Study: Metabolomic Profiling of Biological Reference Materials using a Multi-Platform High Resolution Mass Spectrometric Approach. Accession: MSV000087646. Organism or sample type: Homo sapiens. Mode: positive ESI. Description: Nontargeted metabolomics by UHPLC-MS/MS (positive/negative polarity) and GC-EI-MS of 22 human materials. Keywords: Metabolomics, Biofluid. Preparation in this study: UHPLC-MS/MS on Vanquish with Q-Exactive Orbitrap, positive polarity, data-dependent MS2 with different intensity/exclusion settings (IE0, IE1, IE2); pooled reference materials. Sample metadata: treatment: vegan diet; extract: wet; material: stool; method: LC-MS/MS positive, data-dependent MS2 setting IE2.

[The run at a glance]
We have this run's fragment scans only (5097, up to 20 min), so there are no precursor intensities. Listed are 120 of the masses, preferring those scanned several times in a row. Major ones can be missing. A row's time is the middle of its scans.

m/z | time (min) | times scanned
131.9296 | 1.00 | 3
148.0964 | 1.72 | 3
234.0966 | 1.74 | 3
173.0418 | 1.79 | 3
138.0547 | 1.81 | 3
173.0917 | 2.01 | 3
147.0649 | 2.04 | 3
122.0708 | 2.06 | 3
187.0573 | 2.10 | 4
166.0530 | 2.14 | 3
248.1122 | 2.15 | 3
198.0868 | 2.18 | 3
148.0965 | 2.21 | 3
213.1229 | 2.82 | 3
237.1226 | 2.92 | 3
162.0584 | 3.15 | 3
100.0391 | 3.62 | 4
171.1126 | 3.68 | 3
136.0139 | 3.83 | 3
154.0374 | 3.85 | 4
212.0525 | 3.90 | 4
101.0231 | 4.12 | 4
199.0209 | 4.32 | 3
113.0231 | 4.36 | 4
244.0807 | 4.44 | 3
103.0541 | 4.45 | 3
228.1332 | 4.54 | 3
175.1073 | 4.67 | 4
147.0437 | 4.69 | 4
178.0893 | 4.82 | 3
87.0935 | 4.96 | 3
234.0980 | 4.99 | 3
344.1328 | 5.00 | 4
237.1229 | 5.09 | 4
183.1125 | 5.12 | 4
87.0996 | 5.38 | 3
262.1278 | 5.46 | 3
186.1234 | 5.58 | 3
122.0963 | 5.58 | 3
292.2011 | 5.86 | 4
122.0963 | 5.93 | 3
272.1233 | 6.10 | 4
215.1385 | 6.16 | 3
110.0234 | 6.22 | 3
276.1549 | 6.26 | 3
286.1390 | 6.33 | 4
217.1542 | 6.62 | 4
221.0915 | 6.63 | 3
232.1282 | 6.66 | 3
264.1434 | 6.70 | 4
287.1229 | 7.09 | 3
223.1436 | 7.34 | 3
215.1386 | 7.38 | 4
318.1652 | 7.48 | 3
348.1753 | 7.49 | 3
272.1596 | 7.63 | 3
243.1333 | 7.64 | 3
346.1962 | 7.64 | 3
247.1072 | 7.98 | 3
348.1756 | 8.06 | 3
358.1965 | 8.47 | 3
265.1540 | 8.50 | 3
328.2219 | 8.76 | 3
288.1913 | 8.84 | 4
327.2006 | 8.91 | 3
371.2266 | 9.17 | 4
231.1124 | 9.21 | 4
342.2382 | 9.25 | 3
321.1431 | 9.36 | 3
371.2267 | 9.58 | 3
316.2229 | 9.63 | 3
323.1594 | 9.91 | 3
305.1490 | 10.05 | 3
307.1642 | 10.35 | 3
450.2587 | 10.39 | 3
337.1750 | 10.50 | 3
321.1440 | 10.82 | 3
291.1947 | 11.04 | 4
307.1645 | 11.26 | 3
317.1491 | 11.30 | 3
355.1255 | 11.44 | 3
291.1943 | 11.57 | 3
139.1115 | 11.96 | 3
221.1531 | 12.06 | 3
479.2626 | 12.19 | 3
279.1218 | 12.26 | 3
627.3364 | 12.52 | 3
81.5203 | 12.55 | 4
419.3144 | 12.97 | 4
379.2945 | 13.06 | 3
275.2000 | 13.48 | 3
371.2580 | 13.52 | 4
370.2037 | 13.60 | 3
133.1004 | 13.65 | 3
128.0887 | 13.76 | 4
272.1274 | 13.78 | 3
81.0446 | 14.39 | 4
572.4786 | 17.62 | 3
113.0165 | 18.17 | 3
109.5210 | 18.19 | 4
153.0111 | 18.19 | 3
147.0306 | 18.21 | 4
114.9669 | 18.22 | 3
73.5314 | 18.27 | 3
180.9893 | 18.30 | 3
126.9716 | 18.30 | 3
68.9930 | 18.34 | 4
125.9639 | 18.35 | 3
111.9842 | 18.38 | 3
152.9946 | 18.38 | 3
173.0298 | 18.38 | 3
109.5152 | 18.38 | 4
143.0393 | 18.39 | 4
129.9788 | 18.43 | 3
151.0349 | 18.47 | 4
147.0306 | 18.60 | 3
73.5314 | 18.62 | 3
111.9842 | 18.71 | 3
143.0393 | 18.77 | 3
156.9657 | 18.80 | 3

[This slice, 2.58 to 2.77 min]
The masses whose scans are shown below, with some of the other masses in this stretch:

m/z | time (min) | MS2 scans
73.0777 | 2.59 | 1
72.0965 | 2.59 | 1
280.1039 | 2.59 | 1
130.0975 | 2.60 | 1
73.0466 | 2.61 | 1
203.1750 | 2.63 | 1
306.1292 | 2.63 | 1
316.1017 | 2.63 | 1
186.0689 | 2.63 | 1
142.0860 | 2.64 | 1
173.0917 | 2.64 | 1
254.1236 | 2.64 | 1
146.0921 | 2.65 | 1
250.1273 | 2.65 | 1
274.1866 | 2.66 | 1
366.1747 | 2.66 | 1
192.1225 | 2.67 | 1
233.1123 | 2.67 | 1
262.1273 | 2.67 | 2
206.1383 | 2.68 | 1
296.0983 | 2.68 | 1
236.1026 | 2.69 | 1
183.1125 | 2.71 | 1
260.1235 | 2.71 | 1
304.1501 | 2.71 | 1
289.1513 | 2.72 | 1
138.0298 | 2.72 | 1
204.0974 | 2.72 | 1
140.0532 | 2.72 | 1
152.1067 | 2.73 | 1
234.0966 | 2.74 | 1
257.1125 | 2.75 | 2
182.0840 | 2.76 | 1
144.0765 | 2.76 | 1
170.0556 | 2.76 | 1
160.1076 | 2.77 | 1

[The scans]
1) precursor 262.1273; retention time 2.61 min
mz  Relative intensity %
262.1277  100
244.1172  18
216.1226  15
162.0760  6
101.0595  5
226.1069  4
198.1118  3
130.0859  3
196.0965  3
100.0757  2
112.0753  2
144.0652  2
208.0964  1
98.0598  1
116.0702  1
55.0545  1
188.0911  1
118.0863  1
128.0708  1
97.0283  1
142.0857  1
The ion is C11H20NO6+. (p = 1.00).
Assigned peaks: 262.1277: C11H20NO6+ (precursor) | 244.1172: C11H18NO5+ | 226.1069: C11H16NO4+ | 216.1226: C10H18NO4+ | 208.0964: C11H14NO3+ | 198.1118: C10H16NO3+ | 196.0965: C10H14NO3+ | 188.0911: C8H14NO4+ | 162.0760: C6H12NO4+ | 144.0652: C6H10NO3+ | 142.0857: C7H12NO2+ | 130.0859: C6H12NO2+ | 128.0708: C6H10NO2+ | 118.0863: C5H12NO2+ | 116.0702: C5H10NO2+ | 112.0753: C6H10NO+ | 101.0595: C5H9O2+ | 100.0757: C5H10NO+ | 98.0598: C5H8NO+ | 97.0283: C5H5O2+ | 55.0545: C4H7+

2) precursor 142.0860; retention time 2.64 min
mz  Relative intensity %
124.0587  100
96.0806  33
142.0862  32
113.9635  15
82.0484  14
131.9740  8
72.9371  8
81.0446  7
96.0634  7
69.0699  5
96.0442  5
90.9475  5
The ion is C7H12NO2+.

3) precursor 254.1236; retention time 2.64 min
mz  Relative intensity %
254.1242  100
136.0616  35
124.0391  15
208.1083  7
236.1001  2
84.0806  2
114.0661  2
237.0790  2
Fragments with one fitting formula: 136.0616 C5H6N5+, 84.0806 C5H10N+. Commonly read as 136.0616 (protonated adenine), though other structures fit. Candidate ion formulas, none certain: C10H16N5O3+ 0.09. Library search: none.

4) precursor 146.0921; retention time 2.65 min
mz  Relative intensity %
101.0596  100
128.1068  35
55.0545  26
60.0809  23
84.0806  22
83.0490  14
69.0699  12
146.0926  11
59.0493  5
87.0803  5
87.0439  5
Ion C5H12N3O2+, likely [M+H]+ of C5H11N3O2; structure open.

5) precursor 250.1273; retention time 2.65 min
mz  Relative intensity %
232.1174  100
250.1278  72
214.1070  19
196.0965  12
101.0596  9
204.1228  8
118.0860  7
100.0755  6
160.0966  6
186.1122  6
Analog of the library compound (CC(CO)NC(C=O)C(O)C(O)C(O)CO); mass difference +12.0000, +C. Ion C10H20NO6+, neutral C10H19NO6. The formula is firmer than the structure.
Assigned peaks: 250.1278: C10H20NO6+ (precursor) | 232.1174: C10H18NO5+ | 214.1070: C10H16NO4+ | 196.0965: C10H14NO3+ | 186.1122: C9H16NO3+ | 118.0860: C5H12NO2+ | 100.0755: C5H10NO+

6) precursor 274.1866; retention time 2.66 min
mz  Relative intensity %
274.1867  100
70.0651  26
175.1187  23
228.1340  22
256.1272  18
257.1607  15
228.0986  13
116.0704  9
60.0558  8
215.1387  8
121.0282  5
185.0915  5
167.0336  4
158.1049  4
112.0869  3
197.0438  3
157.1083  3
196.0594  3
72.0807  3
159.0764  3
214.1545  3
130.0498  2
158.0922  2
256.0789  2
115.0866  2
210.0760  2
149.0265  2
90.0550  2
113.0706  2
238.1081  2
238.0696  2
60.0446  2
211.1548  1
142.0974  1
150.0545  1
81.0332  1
Ion C11H24N5O3+, likely [M+H]+ of C11H23N5O3; structure open. (p = 0.97). Class: Carboxylic acids and derivatives.
Assigned peaks: 274.1867: C11H24N5O3+ (precursor) | 257.1607: C11H21N4O3+ | 228.1340: C10H18N3O3+ | 215.1387: C10H19N2O3+ | 214.1545: C10H20N3O2+ | 211.1548: C10H19N4O+ | 185.0915: C8H13N2O3+ | 175.1187: C6H15N4O2+ | 159.0764: C6H11N2O3+ | 158.0922: C6H12N3O2+ | 157.1083: C6H13N4O+ | 150.0545: C8H8NO2+ | 142.0974: C6H12N3O+ | 130.0498: C5H8NO3+ | 121.0282: C7H5O2+ | 116.0704: C5H10NO2+ | 115.0866: C5H11N2O+ | 113.0706: C5H9N2O+ | 112.0869: C5H10N3+ | 90.0550: C3H8NO2+ | 81.0332: C5H5O+ | 72.0807: C4H10N+ | 70.0651: C4H8N+ | 60.0446: C2H6NO+

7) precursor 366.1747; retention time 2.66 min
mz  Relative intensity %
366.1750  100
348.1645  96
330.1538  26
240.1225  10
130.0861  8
Formula only (level 4): C15H27NO9, [M+H]+.
Assigned peaks: 366.1750: C15H28NO9+ (precursor) | 348.1645: C15H26NO8+ | 330.1538: C15H24NO7+ | 240.1225: C12H18NO4+ | 130.0861: C6H12NO2+

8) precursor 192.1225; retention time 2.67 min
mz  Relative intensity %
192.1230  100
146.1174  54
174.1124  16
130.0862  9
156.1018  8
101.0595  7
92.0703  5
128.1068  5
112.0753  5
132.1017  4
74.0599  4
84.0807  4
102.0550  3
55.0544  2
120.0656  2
Ion C8H18NO4+, likely [M+H]+ of C8H17NO4; structure open. (p = 0.98).
Assigned peaks: 192.1230: C8H18NO4+ (precursor) | 174.1124: C8H16NO3+ | 156.1018: C8H14NO2+ | 146.1174: C7H16NO2+ | 132.1017: C6H14NO2+ | 130.0862: C6H12NO2+ | 128.1068: C7H14NO+ | 120.0656: C4H10NO3+ | 112.0753: C6H10NO+ | 102.0550: C4H8NO2+ | 101.0595: C5H9O2+ | 92.0703: C3H10NO2+ | 84.0807: C5H10N+ | 74.0599: C3H8NO+ | 55.0544: C4H7+

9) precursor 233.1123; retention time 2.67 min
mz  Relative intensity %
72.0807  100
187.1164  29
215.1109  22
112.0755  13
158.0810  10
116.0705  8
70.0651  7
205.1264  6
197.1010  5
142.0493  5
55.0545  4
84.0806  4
Candidate ion formulas, none certain: C9H17N2O5+ 0.73. Top candidate: [M+H]+ of C9H16N2O5. If C9H17N2O5+: assigned product ions: 158.0810 C7H12NO3+, 142.0493 C6H8NO3+, 116.0705 C5H10NO2+, 112.0755 C6H10NO+, 84.0806 C5H10N+, 72.0807 C4H10N+, 70.0651 C4H8N+, 55.0545 C4H7+. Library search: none.

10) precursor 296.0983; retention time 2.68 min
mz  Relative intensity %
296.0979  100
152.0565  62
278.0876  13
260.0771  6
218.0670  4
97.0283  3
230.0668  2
Ion C11H14N5O5+, likely [M+H]+ of C11H13N5O5; structure open. (p = 0.86).
Assigned peaks: 296.0979: C11H14N5O5+ (precursor) | 278.0876: C11H12N5O4+ | 260.0771: C11H10N5O3+ | 230.0668: C10H8N5O2+ | 218.0670: C9H8N5O2+ | 152.0565: C5H6N5O+ | 97.0283: C5H5O2+

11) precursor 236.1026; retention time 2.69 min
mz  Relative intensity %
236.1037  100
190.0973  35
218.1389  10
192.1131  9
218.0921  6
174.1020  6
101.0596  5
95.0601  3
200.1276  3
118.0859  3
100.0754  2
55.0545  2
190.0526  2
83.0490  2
The ion is C11H14N3O3+. (p = 1.00).
Assigned peaks: 236.1037: C11H14N3O3+ (precursor) | 218.0921: C11H12N3O2+ | 192.1131: C10H14N3O+ | 190.0973: C10H12N3O+ | 174.1020: C10H12N3+ | 101.0596: C5H9O2+ | 100.0754: C5H10NO+ | 95.0601: C5H7N2+ | 83.0490: C5H7O+ | 55.0545: C4H7+
Candidates for C11H13N3O3 [M+H]+, with the chance of each: Cc1nccc(C(=O)N2CCCC2C(=O)O)n1, p=21% | none of these, p=79%

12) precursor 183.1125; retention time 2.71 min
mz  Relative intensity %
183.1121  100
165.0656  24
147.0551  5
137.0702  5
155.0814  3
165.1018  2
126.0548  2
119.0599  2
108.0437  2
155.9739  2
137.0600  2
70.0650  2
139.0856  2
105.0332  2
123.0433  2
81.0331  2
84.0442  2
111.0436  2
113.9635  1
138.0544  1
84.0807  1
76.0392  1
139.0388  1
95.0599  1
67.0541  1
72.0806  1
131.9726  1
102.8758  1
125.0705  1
Tentative composition C9H15N2O2+.

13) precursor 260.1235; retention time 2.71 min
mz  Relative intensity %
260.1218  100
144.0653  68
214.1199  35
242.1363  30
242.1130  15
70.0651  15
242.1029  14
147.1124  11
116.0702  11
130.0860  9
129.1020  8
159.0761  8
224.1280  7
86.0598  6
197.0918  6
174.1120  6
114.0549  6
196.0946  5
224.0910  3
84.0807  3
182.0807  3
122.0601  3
Neutral losses: H2O to 242.1130. Fragments with one fitting formula: 174.1120 C8H16NO3+, 159.0761 C6H11N2O3+, 147.1124 C6H15N2O2+, 144.0653 C6H10NO3+, 130.0860 C6H12NO2+, 129.1020 C6H13N2O+, 116.0702 C5H10NO2+, 114.0549 C5H8NO2+, 86.0598 C4H8NO+, 70.0651 C4H8N+. Commonly read as 70.0651 (proline immonium), though other structures fit. Formula: undetermined. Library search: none.

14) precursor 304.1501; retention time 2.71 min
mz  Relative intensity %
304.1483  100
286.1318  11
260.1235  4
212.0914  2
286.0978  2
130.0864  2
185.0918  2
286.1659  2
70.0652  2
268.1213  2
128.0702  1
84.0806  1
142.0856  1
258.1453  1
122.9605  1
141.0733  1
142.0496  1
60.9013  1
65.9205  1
The ion is C12H22N3O6+. This scan alone may not settle the call.

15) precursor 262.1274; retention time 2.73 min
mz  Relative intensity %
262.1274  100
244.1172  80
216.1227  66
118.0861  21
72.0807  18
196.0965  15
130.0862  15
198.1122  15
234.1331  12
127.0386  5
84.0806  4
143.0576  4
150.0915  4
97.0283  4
The ion is C11H20NO6+. (p = 1.00). Class: Carboxylic acids and derivatives.
Assigned peaks: 262.1274: C11H20NO6+ (precursor) | 244.1172: C11H18NO5+ | 234.1331: C10H20NO5+ | 216.1227: C10H18NO4+ | 198.1122: C10H16NO3+ | 196.0965: C10H14NO3+ | 150.0915: C9H12NO+ | 130.0862: C6H12NO2+ | 127.0386: C6H7O3+ | 118.0861: C5H12NO2+ | 97.0283: C5H5O2+ | 84.0806: C5H10N+ | 72.0807: C4H10N+
Candidates for C11H21NO7 [M+H-H2O]+, with the chance of each: N-(1-Deoxy-1-fructosyl)valine, CC(C)C(NCC1(O)OC(CO)C(O)C1O)C(=O)O, p=15% | CC(C)C(NCC(=O)C(O)C(O)C(O)CO)C(=O)O, p=10% | N-(1-deoxy-fructopyranos-1-yl)-valine betaine, CC(C)C(NCC1(O)OCC(O)C(O)C1O)C(=O)O, p=4% | none of these, p=71%

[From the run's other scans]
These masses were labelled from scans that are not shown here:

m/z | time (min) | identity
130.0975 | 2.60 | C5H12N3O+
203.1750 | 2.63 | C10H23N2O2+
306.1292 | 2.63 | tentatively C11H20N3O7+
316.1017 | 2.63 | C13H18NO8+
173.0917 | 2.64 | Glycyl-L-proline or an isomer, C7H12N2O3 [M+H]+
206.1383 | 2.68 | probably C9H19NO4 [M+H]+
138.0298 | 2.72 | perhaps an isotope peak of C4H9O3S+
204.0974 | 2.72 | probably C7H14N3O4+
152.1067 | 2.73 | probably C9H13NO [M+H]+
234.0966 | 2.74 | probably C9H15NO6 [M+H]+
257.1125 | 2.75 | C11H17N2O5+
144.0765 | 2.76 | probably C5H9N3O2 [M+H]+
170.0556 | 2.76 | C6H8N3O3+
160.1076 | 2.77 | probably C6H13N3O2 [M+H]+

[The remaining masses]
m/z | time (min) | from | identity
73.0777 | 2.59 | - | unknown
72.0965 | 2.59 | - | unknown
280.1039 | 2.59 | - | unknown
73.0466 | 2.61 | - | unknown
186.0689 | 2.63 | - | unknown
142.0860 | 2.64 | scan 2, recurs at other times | probably C7H12NO2+ (perhaps background, or a peak's tail)
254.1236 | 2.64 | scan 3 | unknown
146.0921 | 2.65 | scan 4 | probably C5H11N3O2 [M+H]+
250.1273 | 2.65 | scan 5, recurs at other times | C10H20NO6+ (perhaps background, or a peak's tail)
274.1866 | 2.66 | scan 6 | probably C11H23N5O3 [M+H]+
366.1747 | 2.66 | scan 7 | probably C15H27NO9 [M+H]+
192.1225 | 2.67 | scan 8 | probably C8H17NO4 [M+H]+
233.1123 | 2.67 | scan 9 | unknown
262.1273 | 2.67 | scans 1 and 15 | C11H20NO6+
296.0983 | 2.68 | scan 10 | probably C11H13N5O5 [M+H]+
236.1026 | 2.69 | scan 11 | C11H14N3O3+
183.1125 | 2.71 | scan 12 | tentatively C9H15N2O2+
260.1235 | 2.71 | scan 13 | unknown
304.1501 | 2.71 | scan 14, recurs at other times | probably C12H22N3O6+ (perhaps background, or a peak's tail)
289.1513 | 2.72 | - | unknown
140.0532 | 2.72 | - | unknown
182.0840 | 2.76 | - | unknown